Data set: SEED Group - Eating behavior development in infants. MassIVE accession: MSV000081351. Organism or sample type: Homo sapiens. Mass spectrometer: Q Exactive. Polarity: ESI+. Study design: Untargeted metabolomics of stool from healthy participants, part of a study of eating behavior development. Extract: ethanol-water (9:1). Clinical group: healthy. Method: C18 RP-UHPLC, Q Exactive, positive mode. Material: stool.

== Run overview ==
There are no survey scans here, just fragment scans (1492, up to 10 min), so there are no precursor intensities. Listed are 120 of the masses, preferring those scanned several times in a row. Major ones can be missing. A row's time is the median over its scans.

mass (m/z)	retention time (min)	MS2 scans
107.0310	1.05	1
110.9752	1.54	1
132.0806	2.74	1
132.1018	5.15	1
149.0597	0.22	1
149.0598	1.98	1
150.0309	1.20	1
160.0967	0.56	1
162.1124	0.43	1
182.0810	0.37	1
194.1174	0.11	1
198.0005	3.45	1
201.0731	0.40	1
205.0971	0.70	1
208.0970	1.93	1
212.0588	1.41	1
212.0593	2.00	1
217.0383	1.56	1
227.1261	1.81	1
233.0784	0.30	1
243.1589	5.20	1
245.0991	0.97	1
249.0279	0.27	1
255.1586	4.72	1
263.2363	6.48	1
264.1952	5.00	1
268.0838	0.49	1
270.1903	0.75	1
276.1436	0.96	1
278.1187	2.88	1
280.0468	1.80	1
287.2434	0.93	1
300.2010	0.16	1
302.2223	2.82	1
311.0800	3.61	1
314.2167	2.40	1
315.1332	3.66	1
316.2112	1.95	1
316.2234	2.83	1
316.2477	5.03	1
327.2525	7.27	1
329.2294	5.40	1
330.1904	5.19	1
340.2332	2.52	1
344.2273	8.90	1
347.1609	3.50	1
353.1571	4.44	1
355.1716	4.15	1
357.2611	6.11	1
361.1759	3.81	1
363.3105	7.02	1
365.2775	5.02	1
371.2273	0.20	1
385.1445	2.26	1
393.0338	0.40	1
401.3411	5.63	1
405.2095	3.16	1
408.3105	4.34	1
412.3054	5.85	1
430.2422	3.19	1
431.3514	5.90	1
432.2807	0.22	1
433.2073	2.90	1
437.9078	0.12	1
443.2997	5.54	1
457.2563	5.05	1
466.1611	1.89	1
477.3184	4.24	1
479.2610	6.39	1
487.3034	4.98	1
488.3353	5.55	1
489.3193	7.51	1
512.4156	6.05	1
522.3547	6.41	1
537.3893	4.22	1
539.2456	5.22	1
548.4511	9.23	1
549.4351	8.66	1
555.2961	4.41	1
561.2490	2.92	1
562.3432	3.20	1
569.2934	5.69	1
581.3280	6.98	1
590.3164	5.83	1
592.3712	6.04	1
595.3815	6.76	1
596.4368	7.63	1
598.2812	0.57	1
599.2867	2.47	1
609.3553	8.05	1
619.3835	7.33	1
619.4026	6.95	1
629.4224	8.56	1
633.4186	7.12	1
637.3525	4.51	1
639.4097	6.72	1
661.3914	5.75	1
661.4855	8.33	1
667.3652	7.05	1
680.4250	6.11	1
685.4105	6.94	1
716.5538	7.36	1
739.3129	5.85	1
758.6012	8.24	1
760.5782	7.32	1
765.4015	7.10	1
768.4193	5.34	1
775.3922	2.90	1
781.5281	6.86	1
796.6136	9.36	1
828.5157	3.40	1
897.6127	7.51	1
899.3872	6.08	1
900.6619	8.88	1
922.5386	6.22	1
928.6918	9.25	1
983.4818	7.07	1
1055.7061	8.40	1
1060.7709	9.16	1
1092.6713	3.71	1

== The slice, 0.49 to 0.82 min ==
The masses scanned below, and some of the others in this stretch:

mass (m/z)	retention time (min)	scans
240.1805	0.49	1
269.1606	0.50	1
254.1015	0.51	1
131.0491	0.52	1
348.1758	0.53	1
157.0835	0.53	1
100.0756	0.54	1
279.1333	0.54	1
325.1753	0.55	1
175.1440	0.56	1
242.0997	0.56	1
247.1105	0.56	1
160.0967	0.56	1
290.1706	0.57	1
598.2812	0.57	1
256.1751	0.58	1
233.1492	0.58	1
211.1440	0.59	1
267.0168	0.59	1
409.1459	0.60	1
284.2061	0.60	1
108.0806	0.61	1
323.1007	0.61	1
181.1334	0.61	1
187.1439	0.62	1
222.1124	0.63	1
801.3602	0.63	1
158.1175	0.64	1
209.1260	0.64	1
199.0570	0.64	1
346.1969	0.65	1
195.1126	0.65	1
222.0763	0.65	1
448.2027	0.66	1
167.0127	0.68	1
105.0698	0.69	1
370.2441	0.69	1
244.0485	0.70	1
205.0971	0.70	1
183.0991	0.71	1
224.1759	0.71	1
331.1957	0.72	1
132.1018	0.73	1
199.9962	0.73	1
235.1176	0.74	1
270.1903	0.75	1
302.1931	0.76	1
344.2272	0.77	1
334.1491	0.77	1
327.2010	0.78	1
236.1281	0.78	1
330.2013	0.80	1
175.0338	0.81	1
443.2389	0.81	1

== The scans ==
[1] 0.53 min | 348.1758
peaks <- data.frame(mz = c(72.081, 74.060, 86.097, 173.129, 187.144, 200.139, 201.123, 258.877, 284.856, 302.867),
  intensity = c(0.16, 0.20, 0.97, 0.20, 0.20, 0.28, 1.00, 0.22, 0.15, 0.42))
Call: Likely formula C14H25N3O7 ([M+H]+, ion C14H26N3O7+). Class: Polypeptides.
Peak assignments: 201.123 C9H17N2O3+; 200.139 C9H18N3O2+; 187.144 C9H19N2O2+; 173.129 C8H17N2O2+; 86.097 C5H12N+; 74.060 C3H8NO+; 72.081 C4H10N+

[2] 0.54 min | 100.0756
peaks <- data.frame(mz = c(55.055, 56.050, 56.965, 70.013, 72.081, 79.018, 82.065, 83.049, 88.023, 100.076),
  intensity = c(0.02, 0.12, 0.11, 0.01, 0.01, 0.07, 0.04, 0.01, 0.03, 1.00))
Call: The ion is C5H10NO+. A better scan would help confirm this.

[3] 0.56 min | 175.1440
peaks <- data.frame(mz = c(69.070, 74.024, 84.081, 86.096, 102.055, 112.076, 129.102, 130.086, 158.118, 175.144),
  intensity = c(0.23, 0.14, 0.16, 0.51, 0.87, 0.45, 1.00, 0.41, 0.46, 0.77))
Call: Likely formula C8H18N2O2 ([M+H]+, ion C8H19N2O2+).
Possible structures for C8H18N2O2 [M+H]+ (probability): 0.13 ethyl N-(5-aminopentyl)carbamate, CCOC(=O)NCCCCCN; 0.07 CC(O)C(=O)NCCCCCN (in silico); 0.80 not listed
Peak assignments: 175.144 precursor; 158.118 C8H16NO2+ (NH3 lost); 130.086 C6H12NO2+ (C2H7N lost); 129.102 C6H13N2O+ (C2H6O lost); 112.076 C6H10NO+; 102.055 C4H8NO2+ (C4H11N lost); 86.096 C5H12N+ (C3H7NO2 lost); 84.081 C5H10N+ (C3H9NO2 lost); 74.024 C2H4NO2+; 69.070 C5H9+

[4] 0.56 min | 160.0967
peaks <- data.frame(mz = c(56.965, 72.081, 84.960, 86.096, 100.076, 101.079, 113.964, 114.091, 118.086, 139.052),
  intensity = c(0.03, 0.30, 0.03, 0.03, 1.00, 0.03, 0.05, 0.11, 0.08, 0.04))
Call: Likely formula C7H13NO3 ([M+H]+, ion C7H14NO3+).
Peak assignments: 118.086 C5H12NO2+ (C2H2O lost); 114.091 C6H12NO+ (CH2O2 lost); 100.076 C5H10NO+ (C2H4O2 lost); 72.081 C4H10N+ (C3H4O3 lost)

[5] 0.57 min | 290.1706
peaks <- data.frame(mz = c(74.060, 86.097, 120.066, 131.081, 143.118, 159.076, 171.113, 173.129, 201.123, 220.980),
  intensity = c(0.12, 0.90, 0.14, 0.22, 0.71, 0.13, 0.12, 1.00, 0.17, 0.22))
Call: Likely formula C12H23N3O5 ([M+H]+, ion C12H24N3O5+). Class: Carboxylic acids and derivatives.
Possible structures for C12H23N3O5 [M+H]+ (probability): 0.08 Leu-Ser-Ala, CC(C)CC(N)C(=O)NC(CO)C(=O)NC(C)C(=O)O; 0.07 Ser-Leu-Ala, CC(C)CC(NC(=O)C(N)CO)C(=O)NC(C)C(=O)O; 0.06 Gly-Leu-Thr, CC(C)CC(NC(=O)CN)C(=O)NC(C(=O)O)C(C)O; 0.79 not listed
Peak assignments: 201.123 C9H17N2O3+ (C3H7NO2 lost); 173.129 C8H17N2O2+; 171.113 C8H15N2O2+; 159.076 C6H11N2O3+; 143.118 C7H15N2O+; 131.081 C5H11N2O2+; 120.066 C4H10NO3+; 86.097 C5H12N+; 74.060 C3H8NO+

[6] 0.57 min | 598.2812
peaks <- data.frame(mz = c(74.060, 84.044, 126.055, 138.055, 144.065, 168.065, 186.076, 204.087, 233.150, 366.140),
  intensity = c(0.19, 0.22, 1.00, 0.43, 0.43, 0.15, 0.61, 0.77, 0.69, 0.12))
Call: Likely formula C24H43N3O14 ([M+H]+, ion C24H44N3O14+). Class: Organooxygen compounds.
Possible structures for C24H43N3O14 [M+H]+ (probability): 0.08 CCC(C)C(NC(=O)C(N)C(C)OC1OC(CO)C(O)C(OC2OC(CO)C(O)C(O)C2O)C1NC(C)=O)C(=O)O (in silico); 0.04 CC(=O)NC1C(OC(C)C(N)C(=O)NC(CC(C)C)C(=O)O)OC(CO)C(O)C1OC1OC(CO)C(O)C(O)C1O (in silico); 0.88 not listed
Peak assignments: 366.140 C14H24NO10+; 233.150 C10H21N2O4+; 204.087 C8H14NO5+; 186.076 C8H12NO4+; 168.065 C8H10NO3+; 144.065 C6H10NO3+; 138.055 C7H8NO2+; 126.055 C6H8NO2+; 84.044 C4H6NO+; 74.060 C3H8NO+

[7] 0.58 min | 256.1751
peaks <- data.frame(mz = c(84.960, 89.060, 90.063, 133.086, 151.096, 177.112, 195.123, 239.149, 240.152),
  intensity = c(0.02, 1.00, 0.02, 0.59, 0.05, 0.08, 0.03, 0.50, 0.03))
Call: C10H22O6, [M+NH4]+: pentaethylene glycol or an isomer (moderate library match). O(CCOCCO)CCOCCOCCO.
Peak assignments: 177.112 C8H17O4+; 89.060 C4H9O2+

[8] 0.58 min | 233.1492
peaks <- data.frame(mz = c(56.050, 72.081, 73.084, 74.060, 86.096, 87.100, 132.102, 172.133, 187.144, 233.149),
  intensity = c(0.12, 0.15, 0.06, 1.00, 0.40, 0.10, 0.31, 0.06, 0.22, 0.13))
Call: The ion is C10H21N2O4+. Class: Carboxylic acids and derivatives.
Peak assignments: 233.149 precursor; 187.144 C9H19N2O2+ (CH2O2 lost); 172.133 C9H18NO2+ (CH3NO2 lost); 132.102 C6H14NO2+; 86.096 C5H12N+; 74.060 C3H8NO+; 72.081 C4H10N+; 56.050 C3H6N+

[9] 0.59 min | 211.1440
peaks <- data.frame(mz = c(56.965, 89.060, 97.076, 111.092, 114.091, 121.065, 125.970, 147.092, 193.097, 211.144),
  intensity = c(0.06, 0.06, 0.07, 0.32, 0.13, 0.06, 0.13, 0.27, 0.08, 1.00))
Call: The ion is C11H19N2O2+.
Peak assignments: 211.144 precursor; 147.092 C9H11N2+; 121.065 C8H9O+ (C3H10N2O lost); 114.091 C6H12NO+ (C5H7NO lost); 111.092 C6H11N2+; 97.076 C5H9N2+

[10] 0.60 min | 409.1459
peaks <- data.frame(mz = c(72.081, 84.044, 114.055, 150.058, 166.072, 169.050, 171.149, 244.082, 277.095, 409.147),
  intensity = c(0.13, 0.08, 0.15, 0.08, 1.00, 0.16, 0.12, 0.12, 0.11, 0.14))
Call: Ranked ion formulas (unconfirmed): C16H21N6O7+ 0.38. Fragments with one fitting formula: 171.149 C9H19N2O+, 166.072 C6H8N5O+, 114.055 C5H8NO2+, 84.044 C4H6NO+, 72.081 C4H10N+.

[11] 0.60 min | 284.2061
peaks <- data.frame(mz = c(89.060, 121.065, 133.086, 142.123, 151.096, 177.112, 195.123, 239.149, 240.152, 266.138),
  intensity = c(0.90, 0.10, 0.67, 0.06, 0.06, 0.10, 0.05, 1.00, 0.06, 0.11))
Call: [M+NH4]+ of C12H26O6; best candidate, uncertain: 3,6,9,12,15-Pentaoxaheptadecan-1-ol, CCOCCOCCOCCOCCOCCO. Class: Organooxygen compounds.
Possible structures for C12H26O6 [M+NH4]+ (probability): 0.54 3,6,9,12,15-Pentaoxaheptadecan-1-ol, CCOCCOCCOCCOCCOCCO; 0.46 not listed
Peak assignments: 239.149 C10H23O6+ (C2H7N lost); 195.123 C8H19O5+ (C4H11NO lost); 151.096 C6H15O4+; 121.065 C8H9O+; 89.060 C4H9O2+

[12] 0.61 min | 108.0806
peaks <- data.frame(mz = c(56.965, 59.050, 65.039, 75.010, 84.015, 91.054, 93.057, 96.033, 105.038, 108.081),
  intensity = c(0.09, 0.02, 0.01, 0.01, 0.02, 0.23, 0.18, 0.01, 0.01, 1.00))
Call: Likely formula C7H9N ([M+H]+, ion C7H10N+). Class: Benzene and substituted derivatives.
Possible structures for C7H9N [M+H]+ (probability): 0.19 4-Methylaniline, Cc1ccc(N)cc1; 0.15 o-Toluidine, Cc1ccccc1N; 0.66 not listed
Peak assignments: 108.081 precursor; 93.057 C6H7N+•; 91.054 C7H7+ (NH3 lost); 65.039 C5H5+ (C2H5N lost)

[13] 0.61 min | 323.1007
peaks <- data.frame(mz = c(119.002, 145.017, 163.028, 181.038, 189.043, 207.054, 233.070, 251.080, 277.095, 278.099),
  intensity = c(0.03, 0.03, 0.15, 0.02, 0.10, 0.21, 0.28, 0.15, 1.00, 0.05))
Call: Likely metal adduct ion.

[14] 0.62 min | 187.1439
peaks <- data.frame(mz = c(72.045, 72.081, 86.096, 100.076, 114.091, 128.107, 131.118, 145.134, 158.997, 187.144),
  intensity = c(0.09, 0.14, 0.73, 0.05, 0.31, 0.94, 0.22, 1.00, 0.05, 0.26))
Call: N-(5-acetamidopentyl)acetamide, C9H18N2O2, [M+H]+, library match (level 2). SMILES CC(=O)NCCCCCNC(C)=O. Class: Organic acids and derivatives > Carboxylic acids and derivatives.
Peak assignments: 187.144 precursor; 145.134 C7H17N2O+ (C2H2O lost); 131.118 C6H15N2O+ (C3H4O lost); 128.107 C7H14NO+ (piece *CCCCCNC(C)=O); 114.091 C6H12NO+ (piece *CCCCNC(C)=O); 100.076 C5H10NO+ (piece *CCCNC(C)=O); 86.096 C5H12N+; 72.081 C4H10N+; 72.045 C3H6NO+

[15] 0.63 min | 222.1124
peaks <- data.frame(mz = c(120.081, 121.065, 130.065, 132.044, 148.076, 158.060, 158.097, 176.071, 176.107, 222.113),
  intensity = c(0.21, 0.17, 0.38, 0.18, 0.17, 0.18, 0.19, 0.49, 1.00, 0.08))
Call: Likely formula C12H15NO3 ([M+H]+, ion C12H16NO3+). Class: Carboxylic acids and derivatives.
Possible structures for C12H15NO3 [M+H]+ (probability): 0.24 2-(2-oxopropylamino)-3-phenylpropanoic acid, CC(=O)CNC(Cc1ccccc1)C(=O)O; 0.03 3-phenyl-2-(propanoylamino)propanoic acid, CCC(=O)NC(Cc1ccccc1)C(=O)O; 0.73 not listed
Peak assignments: 222.113 precursor; 176.107 C11H14NO+ (CH2O2 lost); 176.071 C10H10NO2+ (C2H6O lost); 158.097 C11H12N+ (CH2O2 + H2O lost); 158.060 C10H8NO+; 148.076 C9H10NO+ (C3H6O2 lost); 132.044 C8H6NO+ (C4H10O2 lost); 130.065 C9H8N+ (C3H8O3 lost); 121.065 C8H9O+; 120.081 C8H10N+

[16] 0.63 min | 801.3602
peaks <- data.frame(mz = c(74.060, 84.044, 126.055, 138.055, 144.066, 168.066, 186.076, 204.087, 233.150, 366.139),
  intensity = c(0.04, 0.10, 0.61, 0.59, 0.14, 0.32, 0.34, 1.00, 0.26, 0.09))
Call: The ion is C32H57N4O19+. Class: Organooxygen compounds.
Peak assignments: 366.139 C14H24NO10+; 233.150 C10H21N2O4+; 204.087 C8H14NO5+; 186.076 C8H12NO4+; 168.066 C8H10NO3+; 144.066 C6H10NO3+; 138.055 C7H8NO2+; 126.055 C6H8NO2+; 84.044 C4H6NO+; 74.060 C3H8NO+

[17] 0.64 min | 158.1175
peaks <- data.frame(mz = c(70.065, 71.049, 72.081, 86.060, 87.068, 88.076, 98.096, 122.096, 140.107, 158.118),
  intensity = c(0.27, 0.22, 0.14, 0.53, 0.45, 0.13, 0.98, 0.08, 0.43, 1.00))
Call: Comes out with scan 3, and together they fit one molecule, C8H18N2O2, as [M+H]+ there and [M+H-NH3]+ here. So this ion is probably C8H16NO2+.
Peak assignments: 158.118 precursor; 140.107 C8H14NO+ (H2O lost); 122.096 C8H12N+ (2 H2O lost); 98.096 C6H12N+ (C2H4O2 lost); 88.076 C4H10NO+ (C4H6O lost); 86.060 C4H8NO+ (C4H8O lost); 72.081 C4H10N+ (C4H6O2 lost); 71.049 C4H7O+ (C4H9NO lost); 70.065 C4H8N+ (C4H8O2 lost)

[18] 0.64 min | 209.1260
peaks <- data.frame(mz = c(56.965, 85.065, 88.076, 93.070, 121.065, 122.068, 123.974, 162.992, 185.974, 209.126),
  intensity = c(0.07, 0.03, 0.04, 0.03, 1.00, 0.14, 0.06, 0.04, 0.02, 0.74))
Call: Comes out with scan 14, and together they fit one molecule, C9H18N2O2, as [M+H]+ there and [M+Na]+ here. So this ion is probably C9H18N2NaO2+.
Peak assignments: 209.126 precursor; 121.065 C8H9O+

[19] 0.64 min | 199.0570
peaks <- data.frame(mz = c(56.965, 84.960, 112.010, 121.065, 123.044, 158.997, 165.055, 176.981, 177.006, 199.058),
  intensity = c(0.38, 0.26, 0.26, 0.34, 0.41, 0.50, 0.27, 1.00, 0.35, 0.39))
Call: Unknown.

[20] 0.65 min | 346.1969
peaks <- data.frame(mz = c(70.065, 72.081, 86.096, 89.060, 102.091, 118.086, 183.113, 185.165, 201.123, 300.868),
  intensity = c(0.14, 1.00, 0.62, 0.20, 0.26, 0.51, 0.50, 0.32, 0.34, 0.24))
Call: Likely formula C15H27N3O6 ([M+H]+, ion C15H28N3O6+). Class: Polypeptides.
Possible structures for C15H27N3O6 [M+H]+ (probability): 0.48 Glu-Val-Val, CC(C)C(NC(=O)C(NC(=O)C(N)CCC(=O)O)C(C)C)C(=O)O; 0.05 Leu-Asp-Val, CC(C)CC(N)C(=O)NC(CC(=O)O)C(=O)NC(C(=O)O)C(C)C; 0.05 Asp-Leu-Val, CC(C)CC(NC(=O)C(N)CC(=O)O)C(=O)NC(C(=O)O)C(C)C; 0.42 not listed
Peak assignments: 201.123 C9H17N2O3+; 185.165 C10H21N2O+; 183.113 C9H15N2O2+; 118.086 C5H12NO2+; 102.091 C5H12NO+; 89.060 C4H9O2+; 86.096 C5H12N+; 72.081 C4H10N+; 70.065 C4H8N+

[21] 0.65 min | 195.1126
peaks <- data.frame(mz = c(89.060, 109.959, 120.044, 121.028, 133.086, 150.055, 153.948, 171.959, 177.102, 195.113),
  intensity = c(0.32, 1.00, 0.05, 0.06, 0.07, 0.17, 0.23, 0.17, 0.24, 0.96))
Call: Likely formula C10H14N2O2 ([M+H]+, ion C10H15N2O2+).

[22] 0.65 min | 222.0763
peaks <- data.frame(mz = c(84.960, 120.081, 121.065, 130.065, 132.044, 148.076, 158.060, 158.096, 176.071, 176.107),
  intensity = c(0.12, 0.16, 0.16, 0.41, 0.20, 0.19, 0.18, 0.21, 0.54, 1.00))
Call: Likely formula C11H11NO4 ([M+H]+, ion C11H12NO4+).
Possible structures for C11H11NO4 [M+H]+ (probability): 0.15 2-(oxaldehydoylamino)-3-phenylpropanoic acid, O=CC(=O)NC(Cc1ccccc1)C(=O)O; 0.85 not listed
Peak assignments: 176.071 C10H10NO2+ (CH2O2 lost); 158.060 C10H8NO+ (CH2O2 + H2O lost); 148.076 C9H10NO+ (C2H2O3 lost); 132.044 C8H6NO+ (C3H6O3 lost); 130.065 C9H8N+ (C2H4O4 lost); 121.065 C8H9O+; 120.081 C8H10N+

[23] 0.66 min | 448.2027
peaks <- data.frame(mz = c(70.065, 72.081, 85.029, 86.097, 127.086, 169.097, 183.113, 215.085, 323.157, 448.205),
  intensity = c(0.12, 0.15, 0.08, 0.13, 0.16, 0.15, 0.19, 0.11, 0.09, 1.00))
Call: Fragments with one fitting formula: 169.097 C8H13N2O2+, 127.086 C6H11N2O+, 86.097 C5H12N+, 85.029 C4H5O2+, 72.081 C4H10N+, 70.065 C4H8N+. Often a marker: 86.097 (leucine or isoleucine immonium), 70.065 (proline immonium); isomers are possible.

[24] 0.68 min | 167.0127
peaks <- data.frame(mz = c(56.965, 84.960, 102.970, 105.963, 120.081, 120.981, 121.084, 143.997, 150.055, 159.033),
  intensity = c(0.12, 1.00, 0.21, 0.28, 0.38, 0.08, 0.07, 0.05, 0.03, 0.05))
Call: Reads as calcium adduct ion (CaC5H7N2O2+). A better scan would help confirm this.

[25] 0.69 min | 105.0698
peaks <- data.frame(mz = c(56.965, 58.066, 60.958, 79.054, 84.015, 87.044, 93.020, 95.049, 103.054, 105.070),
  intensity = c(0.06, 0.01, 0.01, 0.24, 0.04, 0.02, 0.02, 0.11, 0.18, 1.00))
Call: The ion is C8H9+.

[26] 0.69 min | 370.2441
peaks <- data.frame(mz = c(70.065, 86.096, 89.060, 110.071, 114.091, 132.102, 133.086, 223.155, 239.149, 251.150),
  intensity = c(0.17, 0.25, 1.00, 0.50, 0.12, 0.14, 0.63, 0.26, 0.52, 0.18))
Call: Ion formula probably C17H32N5O4+. Another ion of the same compound would help confirm this.
Peak assignments: 251.150 C12H19N4O2+; 223.155 C11H19N4O+; 132.102 C6H14NO2+; 114.091 C6H12NO+; 110.071 C5H8N3+; 86.096 C5H12N+; 70.065 C4H8N+

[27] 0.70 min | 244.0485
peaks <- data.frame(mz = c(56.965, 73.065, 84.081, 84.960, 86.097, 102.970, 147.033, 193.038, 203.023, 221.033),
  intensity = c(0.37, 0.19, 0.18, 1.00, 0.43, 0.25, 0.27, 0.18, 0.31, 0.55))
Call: Fragments with one fitting formula: 86.097 C5H12N+, 84.081 C5H10N+, 73.065 C4H9O+. Often a marker: 86.097 (leucine or isoleucine immonium), 84.081 (lysine or pipecolate immonium); isomers are possible.

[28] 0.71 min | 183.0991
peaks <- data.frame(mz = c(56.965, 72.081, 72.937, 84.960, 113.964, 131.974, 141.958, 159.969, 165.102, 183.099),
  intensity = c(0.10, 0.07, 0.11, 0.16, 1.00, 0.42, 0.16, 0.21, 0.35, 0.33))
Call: Likely inorganic or metal-containing ion. A better scan would help confirm this.

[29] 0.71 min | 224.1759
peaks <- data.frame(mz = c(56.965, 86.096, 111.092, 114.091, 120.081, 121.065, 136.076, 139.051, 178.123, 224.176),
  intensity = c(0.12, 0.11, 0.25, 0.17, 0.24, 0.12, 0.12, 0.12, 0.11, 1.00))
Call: The ion is C12H22N3O+. A better scan would help confirm this.
Peak assignments: 224.176 precursor; 178.123 C11H16NO+ (CH6N2 lost); 136.076 C8H10NO+ (C4H12N2 lost); 121.065 C8H9O+; 120.081 C8H10N+; 114.091 C6H12NO+; 111.092 C6H11N2+; 86.096 C5H12N+

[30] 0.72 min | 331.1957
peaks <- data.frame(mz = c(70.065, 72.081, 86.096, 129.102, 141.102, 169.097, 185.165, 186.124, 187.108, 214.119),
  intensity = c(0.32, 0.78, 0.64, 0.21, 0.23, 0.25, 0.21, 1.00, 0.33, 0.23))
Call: Likely formula C14H26N4O5 ([M+H]+, ion C14H27N4O5+). A better scan would help confirm this.
Possible structures for C14H26N4O5 [M+H]+ (probability): 0.27 Asn-Val-Val, CC(C)C(NC(=O)C(NC(=O)C(N)CC(N)=O)C(C)C)C(=O)O; 0.73 not listed
Peak assignments: 214.119 C9H16N3O3+; 187.108 C8H15N2O3+; 186.124 C8H16N3O2+; 185.165 C10H21N2O+; 169.097 C8H13N2O2+; 141.102 C7H13N2O+; 129.102 C6H13N2O+; 86.096 C5H12N+; 72.081 C4H10N+; 70.065 C4H8N+

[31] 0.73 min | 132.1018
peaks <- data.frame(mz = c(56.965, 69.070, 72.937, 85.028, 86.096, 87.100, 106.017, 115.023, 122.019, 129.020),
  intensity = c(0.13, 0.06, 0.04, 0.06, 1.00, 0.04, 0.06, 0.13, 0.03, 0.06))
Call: Likely formula C6H13NO2 ([M+H]+, ion C6H14NO2+). Class: Carboxylic acids and derivatives.
Possible structures for C6H13NO2 [M+H]+ (probability): 0.08 Leucine, CC(C)CC(N)C(=O)O; 0.04 Isoleucine, CCC(C)C(N)C(=O)O; 0.88 not listed
Peak assignments: 86.096 C5H12N+ (CH2O2 lost); 69.070 C5H9+ (CH5NO2 lost)

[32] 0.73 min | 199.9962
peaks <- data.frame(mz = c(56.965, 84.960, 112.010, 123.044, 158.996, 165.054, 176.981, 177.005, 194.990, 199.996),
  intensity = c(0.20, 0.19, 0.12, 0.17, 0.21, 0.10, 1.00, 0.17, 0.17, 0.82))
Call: Reads as iron adduct ion (FeC2H9N4O2Na+). A better scan would help confirm this.

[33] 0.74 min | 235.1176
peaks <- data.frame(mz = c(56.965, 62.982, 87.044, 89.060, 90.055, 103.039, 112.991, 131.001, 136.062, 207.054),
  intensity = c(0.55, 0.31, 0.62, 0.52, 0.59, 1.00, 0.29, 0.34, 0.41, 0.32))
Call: Losses from the precursor: C6H10O4 to 89.060. Fragments with one fitting formula: 103.039 C4H7O3+, 90.055 C3H8NO2+, 89.060 C4H9O2+, 87.044 C4H7O2+. Often a marker: 89.060 (polyethylene glycol unit); isomers are possible.

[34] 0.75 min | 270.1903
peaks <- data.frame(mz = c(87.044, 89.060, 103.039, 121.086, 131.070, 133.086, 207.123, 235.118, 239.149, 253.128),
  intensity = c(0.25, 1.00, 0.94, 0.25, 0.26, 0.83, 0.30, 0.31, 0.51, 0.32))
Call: Ion formula probably C11H28NO6+. A better scan would help confirm this.
Peak assignments: 239.149 C10H23O6+ (CH5N lost); 207.123 C9H19O5+; 131.070 C6H11O3+; 121.086 C5H13O3+; 103.039 C4H7O3+; 89.060 C4H9O2+; 87.044 C4H7O2+

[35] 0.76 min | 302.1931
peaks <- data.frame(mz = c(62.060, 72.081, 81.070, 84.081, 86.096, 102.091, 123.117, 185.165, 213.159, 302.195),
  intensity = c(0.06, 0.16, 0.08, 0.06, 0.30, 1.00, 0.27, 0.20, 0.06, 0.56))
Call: Ion formula probably C15H28NO5+.
Possible structures for C15H27NO5 [M+H]+ (probability): 0.18 CC1(C)CC(OC(=O)CCC(=O)O)CC(C)(C)N1CCO; 0.05 CCON1C(C)(C)CC(OC(=O)CCC(=O)O)CC1(C)C; 0.77 not listed
Peak assignments: 302.195 precursor; 123.117 C9H15+; 102.091 C5H12NO+; 86.096 C5H12N+; 84.081 C5H10N+; 81.070 C6H9+; 72.081 C4H10N+; 62.060 C2H8NO+

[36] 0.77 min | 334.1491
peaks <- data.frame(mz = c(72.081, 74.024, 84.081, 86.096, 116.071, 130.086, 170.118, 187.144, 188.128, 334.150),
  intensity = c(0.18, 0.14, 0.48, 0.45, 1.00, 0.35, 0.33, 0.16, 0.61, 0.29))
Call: The ion is C14H24NO8+.
Peak assignments: 334.150 precursor; 188.128 C9H18NO3+; 170.118 C9H16NO2+; 130.086 C6H12NO2+; 116.071 C5H10NO2+; 86.096 C5H12N+; 84.081 C5H10N+; 74.024 C2H4NO2+; 72.081 C4H10N+

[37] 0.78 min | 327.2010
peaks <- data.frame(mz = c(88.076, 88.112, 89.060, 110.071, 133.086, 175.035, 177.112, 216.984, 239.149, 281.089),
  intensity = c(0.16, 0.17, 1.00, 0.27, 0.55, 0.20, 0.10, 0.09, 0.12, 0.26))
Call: [M+H]+ of C14H30O8, probably heptaethylene glycol, OCCOCCOCCOCCOCCOCCOCCO. Class: Organooxygen compounds.
Possible structures for C14H30O8 [M+H]+ (probability): 0.89 heptaethylene glycol, OCCOCCOCCOCCOCCOCCOCCO; 0.11 not listed
Peak assignments: 239.149 C10H23O6+ (piece *OCCOCCOCCOCCOCCO); 177.112 C8H17O4+ (piece *CCOCCOCCOCCO); 89.060 C4H9O2+ (piece *CCOCCO)

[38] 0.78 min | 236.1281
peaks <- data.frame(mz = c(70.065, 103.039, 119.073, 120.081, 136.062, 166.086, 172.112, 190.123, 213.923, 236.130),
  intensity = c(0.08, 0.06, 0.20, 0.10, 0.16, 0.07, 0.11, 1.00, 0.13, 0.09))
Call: Likely formula C13H17NO3 ([M+H]+, ion C13H18NO3+). Class: Carboxylic acids and derivatives.
Possible structures for C13H17NO3 [M+H]+ (probability): 0.11 CC(=O)C(C)NC(Cc1ccccc1)C(=O)O (in silico); 0.89 not listed
Peak assignments: 236.130 precursor; 190.123 C12H16NO+ (CH2O2 lost); 172.112 C12H14N+ (CH2O2 + H2O lost); 166.086 C9H12NO2+ (C4H6O lost); 120.081 C8H10N+; 119.073 C8H9N+•; 103.039 C4H7O3+; 70.065 C4H8N+

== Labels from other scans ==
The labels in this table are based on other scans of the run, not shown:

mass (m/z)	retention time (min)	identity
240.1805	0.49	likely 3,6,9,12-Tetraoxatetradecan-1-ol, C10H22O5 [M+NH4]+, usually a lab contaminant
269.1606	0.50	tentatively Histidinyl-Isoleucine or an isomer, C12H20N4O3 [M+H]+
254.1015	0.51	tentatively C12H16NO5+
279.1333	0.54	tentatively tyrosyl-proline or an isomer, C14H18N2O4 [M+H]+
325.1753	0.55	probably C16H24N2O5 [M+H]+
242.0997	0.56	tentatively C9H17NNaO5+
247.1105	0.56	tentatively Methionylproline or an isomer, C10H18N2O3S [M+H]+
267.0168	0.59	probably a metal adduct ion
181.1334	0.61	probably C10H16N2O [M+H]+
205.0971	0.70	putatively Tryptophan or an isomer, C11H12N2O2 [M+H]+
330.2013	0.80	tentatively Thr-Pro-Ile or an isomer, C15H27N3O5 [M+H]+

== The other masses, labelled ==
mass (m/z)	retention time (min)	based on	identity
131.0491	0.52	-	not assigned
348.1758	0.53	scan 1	probably C14H25N3O7 [M+H]+
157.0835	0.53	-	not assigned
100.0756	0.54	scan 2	probably C5H10NO+
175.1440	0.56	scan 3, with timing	probably [M+NH4]+ of the molecule that gives 158.1175 (C8H15NO2)
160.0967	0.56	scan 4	probably C7H13NO3 [M+H]+
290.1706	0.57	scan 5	probably C12H23N3O5 [M+H]+
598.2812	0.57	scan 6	probably C24H43N3O14 [M+H]+
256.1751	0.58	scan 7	tentatively pentaethylene glycol or an isomer, C10H22O6 [M+NH4]+, usually a lab contaminant
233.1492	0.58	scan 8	C10H21N2O4+
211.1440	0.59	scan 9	C11H19N2O2+
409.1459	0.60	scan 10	not assigned
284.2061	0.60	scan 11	tentatively 3,6,9,12,15-Pentaoxaheptadecan-1-ol, C12H26O6 [M+NH4]+, usually a lab contaminant
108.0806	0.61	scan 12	probably C7H9N [M+H]+
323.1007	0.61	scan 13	probably a metal adduct ion
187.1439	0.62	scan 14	putatively N-(5-acetamidopentyl)acetamide, C9H18N2O2 [M+H]+
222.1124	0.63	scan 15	probably C12H15NO3 [M+H]+
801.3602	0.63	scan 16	C32H57N4O19+
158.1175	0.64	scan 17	probably C8H15NO2 [M+H]+
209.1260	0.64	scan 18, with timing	probably [M+Na]+ of the molecule that gives 187.1439 (putatively N-(5-acetamidopentyl)acetamide)
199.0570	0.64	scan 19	not assigned
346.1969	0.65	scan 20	probably C15H27N3O6 [M+H]+
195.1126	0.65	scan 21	probably C10H14N2O2 [M+H]+
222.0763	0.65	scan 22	probably C11H11NO4 [M+H]+
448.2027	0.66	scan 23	not assigned
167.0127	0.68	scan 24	probably a calcium adduct ion
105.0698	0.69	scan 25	probably C8H9+
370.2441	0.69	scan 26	tentatively C17H32N5O4+
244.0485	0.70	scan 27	not assigned
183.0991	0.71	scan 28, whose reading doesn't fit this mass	not assigned
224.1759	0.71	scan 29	probably C12H22N3O+
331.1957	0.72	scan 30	probably C14H26N4O5 [M+H]+
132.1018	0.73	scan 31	probably C6H13NO2 [M+H]+
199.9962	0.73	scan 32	probably an iron adduct ion
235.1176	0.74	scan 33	not assigned
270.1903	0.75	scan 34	tentatively C11H28NO6+
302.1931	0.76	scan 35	tentatively C15H28NO5+
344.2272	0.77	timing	probably [M+NH4]+ of the molecule that gives 327.2010 (likely heptaethylene glycol), usually a lab contaminant
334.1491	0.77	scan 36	C14H24NO8+
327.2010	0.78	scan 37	likely heptaethylene glycol, C14H30O8 [M+H]+, usually a lab contaminant
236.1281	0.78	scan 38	probably C13H17NO3 [M+H]+
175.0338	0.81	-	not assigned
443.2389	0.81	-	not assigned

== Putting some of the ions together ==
- At 0.62 min, 2 masses probably come from one molecule, putatively N-(5-acetamidopentyl)acetamide (C9H18N2O2): 187.1439 [M+H]+ and 209.1260 [M+Na]+.
- At 0.64 min, 2 masses probably come from one molecule, C8H15NO2: 158.1175 [M+H]+ and 175.1440 [M+NH4]+.
- At 0.78 min, 2 masses probably come from one molecule, likely heptaethylene glycol (C14H30O8), usually a lab contaminant: 327.2010 [M+H]+ and 344.2272 [M+NH4]+.